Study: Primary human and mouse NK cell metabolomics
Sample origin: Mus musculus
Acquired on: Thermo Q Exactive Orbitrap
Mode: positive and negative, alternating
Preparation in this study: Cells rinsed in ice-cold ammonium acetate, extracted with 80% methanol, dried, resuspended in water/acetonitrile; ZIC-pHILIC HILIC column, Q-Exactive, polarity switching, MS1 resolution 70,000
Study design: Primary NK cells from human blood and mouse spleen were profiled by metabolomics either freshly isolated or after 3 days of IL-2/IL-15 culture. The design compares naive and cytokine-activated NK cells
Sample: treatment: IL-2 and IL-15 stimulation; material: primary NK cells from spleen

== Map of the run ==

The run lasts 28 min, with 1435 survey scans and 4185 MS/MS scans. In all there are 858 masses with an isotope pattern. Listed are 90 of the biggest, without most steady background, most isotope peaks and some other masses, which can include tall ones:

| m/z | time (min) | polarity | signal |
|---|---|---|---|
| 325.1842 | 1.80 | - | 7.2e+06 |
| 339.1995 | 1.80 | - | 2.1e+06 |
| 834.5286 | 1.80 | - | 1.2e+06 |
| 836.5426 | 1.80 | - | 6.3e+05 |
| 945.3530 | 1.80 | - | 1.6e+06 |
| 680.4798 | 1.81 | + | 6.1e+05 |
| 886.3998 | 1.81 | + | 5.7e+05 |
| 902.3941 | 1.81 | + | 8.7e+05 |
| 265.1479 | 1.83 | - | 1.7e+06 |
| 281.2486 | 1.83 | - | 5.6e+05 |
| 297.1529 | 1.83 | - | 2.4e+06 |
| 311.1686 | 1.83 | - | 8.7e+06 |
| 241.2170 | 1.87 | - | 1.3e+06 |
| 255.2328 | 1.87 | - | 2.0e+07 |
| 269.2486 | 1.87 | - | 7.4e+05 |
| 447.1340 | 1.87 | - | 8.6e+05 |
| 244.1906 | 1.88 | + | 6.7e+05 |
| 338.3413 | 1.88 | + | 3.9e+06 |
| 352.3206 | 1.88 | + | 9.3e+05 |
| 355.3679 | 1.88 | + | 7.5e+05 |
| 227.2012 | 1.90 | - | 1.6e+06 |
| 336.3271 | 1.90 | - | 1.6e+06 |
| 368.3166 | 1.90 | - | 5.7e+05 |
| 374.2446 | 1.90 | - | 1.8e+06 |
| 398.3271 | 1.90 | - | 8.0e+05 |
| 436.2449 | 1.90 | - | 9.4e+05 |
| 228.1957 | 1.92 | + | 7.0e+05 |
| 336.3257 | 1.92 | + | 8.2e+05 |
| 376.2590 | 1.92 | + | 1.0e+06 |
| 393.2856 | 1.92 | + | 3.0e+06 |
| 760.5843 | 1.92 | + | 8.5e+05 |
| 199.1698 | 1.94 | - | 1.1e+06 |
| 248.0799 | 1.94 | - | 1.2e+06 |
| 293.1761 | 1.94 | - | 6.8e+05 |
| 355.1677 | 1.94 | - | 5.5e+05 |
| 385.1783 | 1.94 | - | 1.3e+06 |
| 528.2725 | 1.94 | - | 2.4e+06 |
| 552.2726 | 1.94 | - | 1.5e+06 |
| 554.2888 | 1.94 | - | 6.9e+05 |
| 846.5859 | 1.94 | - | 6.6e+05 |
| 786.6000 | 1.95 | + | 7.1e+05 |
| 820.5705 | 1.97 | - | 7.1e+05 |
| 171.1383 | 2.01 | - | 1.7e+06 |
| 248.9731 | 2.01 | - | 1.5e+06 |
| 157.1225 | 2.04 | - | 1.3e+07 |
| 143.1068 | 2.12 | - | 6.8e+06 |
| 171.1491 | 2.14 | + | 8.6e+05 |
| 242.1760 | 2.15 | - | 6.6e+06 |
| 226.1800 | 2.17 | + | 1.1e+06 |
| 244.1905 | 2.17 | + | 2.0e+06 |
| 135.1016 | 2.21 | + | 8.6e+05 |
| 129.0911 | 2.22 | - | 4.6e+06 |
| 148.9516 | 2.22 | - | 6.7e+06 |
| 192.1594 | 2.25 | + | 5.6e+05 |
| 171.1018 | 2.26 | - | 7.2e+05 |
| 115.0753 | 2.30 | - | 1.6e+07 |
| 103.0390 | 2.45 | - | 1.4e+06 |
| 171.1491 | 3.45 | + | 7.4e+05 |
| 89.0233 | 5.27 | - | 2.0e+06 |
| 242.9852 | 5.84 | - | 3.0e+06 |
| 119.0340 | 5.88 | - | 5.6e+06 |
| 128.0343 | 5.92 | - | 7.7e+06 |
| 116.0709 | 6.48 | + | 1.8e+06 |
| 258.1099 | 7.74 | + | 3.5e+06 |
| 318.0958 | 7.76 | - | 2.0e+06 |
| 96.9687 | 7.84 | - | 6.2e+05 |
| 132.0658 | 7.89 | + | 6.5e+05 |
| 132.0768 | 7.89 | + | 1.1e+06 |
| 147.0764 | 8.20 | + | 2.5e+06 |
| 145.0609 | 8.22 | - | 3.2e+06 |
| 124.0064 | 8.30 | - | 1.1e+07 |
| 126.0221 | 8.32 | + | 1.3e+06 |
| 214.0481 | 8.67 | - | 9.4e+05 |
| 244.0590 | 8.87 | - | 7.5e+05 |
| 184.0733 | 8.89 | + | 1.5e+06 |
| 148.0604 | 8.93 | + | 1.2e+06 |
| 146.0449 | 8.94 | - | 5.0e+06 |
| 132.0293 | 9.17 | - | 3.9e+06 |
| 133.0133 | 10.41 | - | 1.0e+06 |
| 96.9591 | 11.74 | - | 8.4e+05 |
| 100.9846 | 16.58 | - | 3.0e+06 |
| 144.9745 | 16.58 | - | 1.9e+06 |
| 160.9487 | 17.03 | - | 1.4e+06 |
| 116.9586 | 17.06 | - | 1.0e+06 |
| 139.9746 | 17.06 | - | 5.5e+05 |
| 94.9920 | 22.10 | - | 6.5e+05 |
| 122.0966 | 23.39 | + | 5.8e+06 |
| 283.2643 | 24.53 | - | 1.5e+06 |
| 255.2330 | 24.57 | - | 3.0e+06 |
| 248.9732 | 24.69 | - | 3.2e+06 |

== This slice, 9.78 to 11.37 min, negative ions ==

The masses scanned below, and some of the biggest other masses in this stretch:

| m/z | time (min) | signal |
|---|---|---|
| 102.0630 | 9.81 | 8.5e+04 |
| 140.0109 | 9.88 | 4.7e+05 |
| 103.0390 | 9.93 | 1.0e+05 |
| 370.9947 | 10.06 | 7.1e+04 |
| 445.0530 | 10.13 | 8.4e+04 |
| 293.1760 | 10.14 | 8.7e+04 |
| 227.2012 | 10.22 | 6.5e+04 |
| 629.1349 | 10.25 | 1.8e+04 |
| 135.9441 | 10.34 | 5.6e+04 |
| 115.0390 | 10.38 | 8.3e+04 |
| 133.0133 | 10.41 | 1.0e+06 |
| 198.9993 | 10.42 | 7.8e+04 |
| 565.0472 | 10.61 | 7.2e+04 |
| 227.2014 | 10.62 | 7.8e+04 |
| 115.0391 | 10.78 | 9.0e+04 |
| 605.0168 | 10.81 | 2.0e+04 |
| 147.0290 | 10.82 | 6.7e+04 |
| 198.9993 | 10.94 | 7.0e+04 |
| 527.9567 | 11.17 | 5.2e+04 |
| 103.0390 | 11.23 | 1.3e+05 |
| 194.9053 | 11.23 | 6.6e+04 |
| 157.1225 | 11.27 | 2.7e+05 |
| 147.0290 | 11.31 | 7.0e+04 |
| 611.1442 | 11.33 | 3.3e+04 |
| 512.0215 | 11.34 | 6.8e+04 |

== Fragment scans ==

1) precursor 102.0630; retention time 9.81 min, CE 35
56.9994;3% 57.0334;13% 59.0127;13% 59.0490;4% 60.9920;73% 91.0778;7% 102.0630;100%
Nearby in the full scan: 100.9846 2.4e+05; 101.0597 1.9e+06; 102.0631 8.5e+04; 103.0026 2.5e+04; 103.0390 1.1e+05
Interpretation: Not annotated.

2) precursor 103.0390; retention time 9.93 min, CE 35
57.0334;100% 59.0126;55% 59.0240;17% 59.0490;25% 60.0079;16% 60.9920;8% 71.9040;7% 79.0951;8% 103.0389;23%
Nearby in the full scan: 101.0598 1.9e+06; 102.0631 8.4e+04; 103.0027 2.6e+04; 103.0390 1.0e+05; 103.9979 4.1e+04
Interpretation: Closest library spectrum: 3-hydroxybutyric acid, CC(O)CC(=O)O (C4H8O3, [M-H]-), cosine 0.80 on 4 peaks; too weak to name it. Tentative formulas, best first: C4H7O3-, score 0.79. Under C4H7O3-: assigned ions: 60.9920 CHO3-, 59.0490 C3H7O-, 59.0126 C2H3O2-, 57.0334 C3H5O-. Losses from the precursor: CO2 to 59.0490, CH2O2 to 57.0334.

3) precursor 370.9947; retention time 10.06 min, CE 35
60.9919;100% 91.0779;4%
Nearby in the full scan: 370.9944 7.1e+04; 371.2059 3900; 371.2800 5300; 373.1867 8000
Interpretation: Tentative formulas, best first: C10H13O11P2-, score 0.30.

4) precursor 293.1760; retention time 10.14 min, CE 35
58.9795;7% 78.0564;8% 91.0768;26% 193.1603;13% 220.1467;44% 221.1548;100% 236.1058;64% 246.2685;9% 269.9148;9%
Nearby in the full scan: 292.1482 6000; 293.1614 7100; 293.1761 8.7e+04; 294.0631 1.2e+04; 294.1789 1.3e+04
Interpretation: Ion C17H25O4-, likely [M-H]- of C17H26O4; structure open. (p = 0.95).
Peak assignments: m/z 91.0768 C4H11O2-; m/z 193.1603 C13H21O-; m/z 221.1548 C14H21O2- (loss of C3H4O2)
Possible structures for C17H26O4 [M-H]- (probability): CC(C)(C)C1=CC(O)(CCC(=O)O)C=C(C(C)(C)C)C1=O (0.33); 2-(3,5-ditert-butyl-4-hydroxyphenoxy)propanoic acid, CC(Oc1cc(C(C)(C)C)c(O)c(C(C)(C)C)c1)C(=O)O (0.10); something else (0.57)

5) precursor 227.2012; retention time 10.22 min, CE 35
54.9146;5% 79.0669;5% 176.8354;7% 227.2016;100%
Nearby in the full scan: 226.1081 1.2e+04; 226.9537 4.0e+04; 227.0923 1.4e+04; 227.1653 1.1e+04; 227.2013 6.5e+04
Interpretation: Tentative composition C14H27O2-. The spectrum may be mixed.

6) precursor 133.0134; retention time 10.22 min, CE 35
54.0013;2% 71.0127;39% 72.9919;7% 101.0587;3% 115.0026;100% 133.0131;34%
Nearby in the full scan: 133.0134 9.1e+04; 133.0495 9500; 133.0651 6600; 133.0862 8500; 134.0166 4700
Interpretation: Ion formula C4H5O5-; adduct and structure open. (p = 0.92).
Peak assignments: m/z 71.0127 C3H3O2- (loss of CH2O3); m/z 72.9919 C2HO3- (loss of C2H4O2); m/z 115.0026 C4H3O4- (loss of H2O); m/z 133.0131 C4H5O5- (precursor)

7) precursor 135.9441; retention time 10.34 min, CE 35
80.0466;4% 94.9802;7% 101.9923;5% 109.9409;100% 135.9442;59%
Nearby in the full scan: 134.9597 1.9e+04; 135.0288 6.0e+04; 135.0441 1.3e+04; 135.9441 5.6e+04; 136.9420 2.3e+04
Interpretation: Reads as inorganic or metal-containing ion. (p = 0.65)

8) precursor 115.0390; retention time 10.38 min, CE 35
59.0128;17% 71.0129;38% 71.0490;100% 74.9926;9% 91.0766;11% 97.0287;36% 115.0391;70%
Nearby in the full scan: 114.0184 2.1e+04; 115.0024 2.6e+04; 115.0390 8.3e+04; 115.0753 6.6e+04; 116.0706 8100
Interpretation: Tentative formulas, best first: C5H7O3-, score 0.93. If right, neutral C5H8O3, [M-H]-. Under C5H7O3-: assigned ions: 97.0287 C5H5O2-, 71.0490 C4H7O-, 71.0129 C3H3O2-, 59.0128 C2H3O2-. Losses from the precursor: H2O to 97.0287, CO2 to 71.0490. The spectrum may be mixed.

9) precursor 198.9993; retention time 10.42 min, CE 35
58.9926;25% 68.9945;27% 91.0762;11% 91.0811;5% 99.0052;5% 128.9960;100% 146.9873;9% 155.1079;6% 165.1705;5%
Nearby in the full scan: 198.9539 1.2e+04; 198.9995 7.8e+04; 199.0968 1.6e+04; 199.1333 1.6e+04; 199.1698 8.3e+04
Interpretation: Tentative formulas, best first: C4H8O7P-, score 0.08. The spectrum may be mixed.

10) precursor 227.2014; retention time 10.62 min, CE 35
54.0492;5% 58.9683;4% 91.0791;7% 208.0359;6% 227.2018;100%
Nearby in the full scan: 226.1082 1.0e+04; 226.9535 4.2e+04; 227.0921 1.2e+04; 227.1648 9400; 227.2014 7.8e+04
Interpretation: Tentative composition C14H27O2-. The spectrum may be mixed.

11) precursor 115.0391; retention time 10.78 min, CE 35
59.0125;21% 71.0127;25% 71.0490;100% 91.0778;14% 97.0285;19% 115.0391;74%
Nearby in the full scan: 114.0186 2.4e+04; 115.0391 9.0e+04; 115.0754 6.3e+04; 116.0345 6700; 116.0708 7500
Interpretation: Ion C5H7O3-, likely [M-H]- of C5H8O3; structure open. (p = 0.84).
Peak assignments: m/z 59.0125 C2H3O2- (loss of C3H4O); m/z 71.0127 C3H3O2- (loss of C2H4O); m/z 71.0490 C4H7O- (loss of CO2); m/z 97.0285 C5H5O2- (loss of H2O); m/z 115.0391 C5H7O3- (precursor)
Possible structures for C5H8O3 [M-H]- (probability): 5-oxopentanoate, O=CCCCC(=O)O (0.18); Levulinic acid, CC(=O)CCC(=O)O (0.07); 4-hydroxypent-2-enoic acid, CC(O)C=CC(=O)O (0.06); 2-Methylacetoacetic acid, CC(=O)C(C)C(=O)O (0.04); 5-hydroxypent-4-enoic acid, O=C(O)CCC=CO (in silico) (0.03); something else (0.62)

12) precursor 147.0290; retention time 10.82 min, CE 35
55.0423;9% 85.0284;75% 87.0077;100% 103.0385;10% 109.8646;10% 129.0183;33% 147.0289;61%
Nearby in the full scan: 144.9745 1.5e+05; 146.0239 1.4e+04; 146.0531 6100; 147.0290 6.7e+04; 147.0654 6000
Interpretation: Ion formula C5H7O5-; adduct and structure open. (p = 1.00).
Peak assignments: m/z 85.0284 C4H5O2- (loss of CH2O3); m/z 87.0077 C3H3O3- (loss of C2H4O2); m/z 129.0183 C5H5O4- (loss of H2O); m/z 147.0289 C5H7O5- (precursor)

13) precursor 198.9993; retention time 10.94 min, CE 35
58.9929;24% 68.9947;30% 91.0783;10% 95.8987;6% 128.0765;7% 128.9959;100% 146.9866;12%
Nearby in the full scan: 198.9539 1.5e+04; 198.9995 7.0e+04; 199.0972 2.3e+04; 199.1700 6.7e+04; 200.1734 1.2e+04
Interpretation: Tentative formulas, best first: C4H8O7P-, score 0.25. The spectrum may be mixed.

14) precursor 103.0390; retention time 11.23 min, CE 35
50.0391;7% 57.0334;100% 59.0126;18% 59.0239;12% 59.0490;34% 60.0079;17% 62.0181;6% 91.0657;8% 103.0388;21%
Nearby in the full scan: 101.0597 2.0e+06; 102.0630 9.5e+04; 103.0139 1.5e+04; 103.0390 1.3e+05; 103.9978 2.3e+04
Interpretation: Tentative formulas, best first: C4H7O3-, score 0.78. Under C4H7O3-: fragment formulas: 59.0490 C3H7O-, 59.0126 C2H3O2-, 57.0334 C3H5O-. Losses from the precursor: CO2 to 59.0490, CH2O2 to 57.0334.

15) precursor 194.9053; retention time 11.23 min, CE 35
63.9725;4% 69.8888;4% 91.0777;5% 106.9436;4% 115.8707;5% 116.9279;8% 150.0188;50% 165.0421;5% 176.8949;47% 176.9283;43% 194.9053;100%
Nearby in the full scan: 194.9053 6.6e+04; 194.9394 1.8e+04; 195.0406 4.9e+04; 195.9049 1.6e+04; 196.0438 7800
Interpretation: Reads as inorganic or metal-containing ion. A better scan would help confirm this. (p = 0.78) The spectrum may be mixed.

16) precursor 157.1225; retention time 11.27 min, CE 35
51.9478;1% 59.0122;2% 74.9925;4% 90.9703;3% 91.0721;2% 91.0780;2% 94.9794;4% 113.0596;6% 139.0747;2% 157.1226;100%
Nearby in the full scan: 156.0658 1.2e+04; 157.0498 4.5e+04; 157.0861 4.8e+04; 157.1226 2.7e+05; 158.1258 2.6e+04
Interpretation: Tentative composition C9H17O2-.

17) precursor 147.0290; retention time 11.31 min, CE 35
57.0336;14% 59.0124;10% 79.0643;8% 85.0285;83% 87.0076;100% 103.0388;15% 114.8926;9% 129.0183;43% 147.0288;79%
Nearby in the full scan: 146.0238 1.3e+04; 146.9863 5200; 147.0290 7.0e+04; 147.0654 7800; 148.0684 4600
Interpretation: Ion formula C5H7O5-; adduct and structure open. (p = 1.00).
Peak assignments: m/z 57.0336 C3H5O- (loss of C2H2O4); m/z 59.0124 C2H3O2- (loss of C3H4O3); m/z 85.0285 C4H5O2- (loss of CH2O3); m/z 87.0076 C3H3O3- (loss of C2H4O2); m/z 103.0388 C4H7O3- (loss of CO2); m/z 129.0183 C5H5O4- (loss of H2O); m/z 147.0288 C5H7O5- (precursor)

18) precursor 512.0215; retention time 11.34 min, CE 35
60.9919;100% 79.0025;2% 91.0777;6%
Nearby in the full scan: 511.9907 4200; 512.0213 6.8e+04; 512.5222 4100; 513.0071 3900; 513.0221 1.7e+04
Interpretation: Tentative formulas, best first: C12H20NO17P2-, score 0.36; C19H15NO14P-, score 0.09. Low-mass fragments fit 91.0777 C4H11O2-.

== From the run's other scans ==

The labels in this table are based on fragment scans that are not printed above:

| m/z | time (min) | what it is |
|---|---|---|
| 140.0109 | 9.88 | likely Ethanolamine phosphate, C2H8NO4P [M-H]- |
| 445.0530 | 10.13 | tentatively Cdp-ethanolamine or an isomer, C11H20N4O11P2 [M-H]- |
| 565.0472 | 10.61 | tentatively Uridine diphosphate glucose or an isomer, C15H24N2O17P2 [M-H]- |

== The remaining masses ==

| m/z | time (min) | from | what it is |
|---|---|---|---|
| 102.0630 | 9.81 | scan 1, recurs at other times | unlabelled (perhaps background, or a peak's tail) |
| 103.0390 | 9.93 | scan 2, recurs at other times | unlabelled (perhaps background, or a peak's tail) |
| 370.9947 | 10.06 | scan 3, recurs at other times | unlabelled (perhaps background, or a peak's tail) |
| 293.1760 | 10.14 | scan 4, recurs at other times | probably C17H26O4 [M-H]- (perhaps background, or a peak's tail) |
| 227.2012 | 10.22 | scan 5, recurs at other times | tentatively C14H27O2- (the spectrum may be mixed) (perhaps background, or a peak's tail) |
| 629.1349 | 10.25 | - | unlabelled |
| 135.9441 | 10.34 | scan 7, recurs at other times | probably an inorganic or metal-containing ion (perhaps background, or a peak's tail) |
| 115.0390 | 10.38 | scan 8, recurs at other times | unlabelled (perhaps background, or a peak's tail) |
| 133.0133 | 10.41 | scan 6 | C4H5O5- |
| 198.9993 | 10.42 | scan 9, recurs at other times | unlabelled (perhaps background, or a peak's tail) |
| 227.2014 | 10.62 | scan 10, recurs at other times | tentatively C14H27O2- (the spectrum may be mixed) (perhaps background, or a peak's tail) |
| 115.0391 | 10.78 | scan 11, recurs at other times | probably C5H8O3 [M-H]- (perhaps background, or a peak's tail) |
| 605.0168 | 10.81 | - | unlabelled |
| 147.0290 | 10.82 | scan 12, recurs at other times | C5H7O5- (perhaps background, or a peak's tail) |
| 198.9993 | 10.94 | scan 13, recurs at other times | unlabelled (perhaps background, or a peak's tail) |
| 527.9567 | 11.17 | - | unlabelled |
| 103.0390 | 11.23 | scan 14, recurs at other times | unlabelled (perhaps background, or a peak's tail) |
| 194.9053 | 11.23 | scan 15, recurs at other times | probably an inorganic or metal-containing ion (perhaps background, or a peak's tail) |
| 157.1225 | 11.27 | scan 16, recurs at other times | tentatively C9H17O2- (perhaps background, or a peak's tail) |
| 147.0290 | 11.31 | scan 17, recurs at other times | C5H7O5- (perhaps background, or a peak's tail) |
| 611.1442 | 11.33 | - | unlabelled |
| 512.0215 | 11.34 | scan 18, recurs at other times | unlabelled (perhaps background, or a peak's tail) |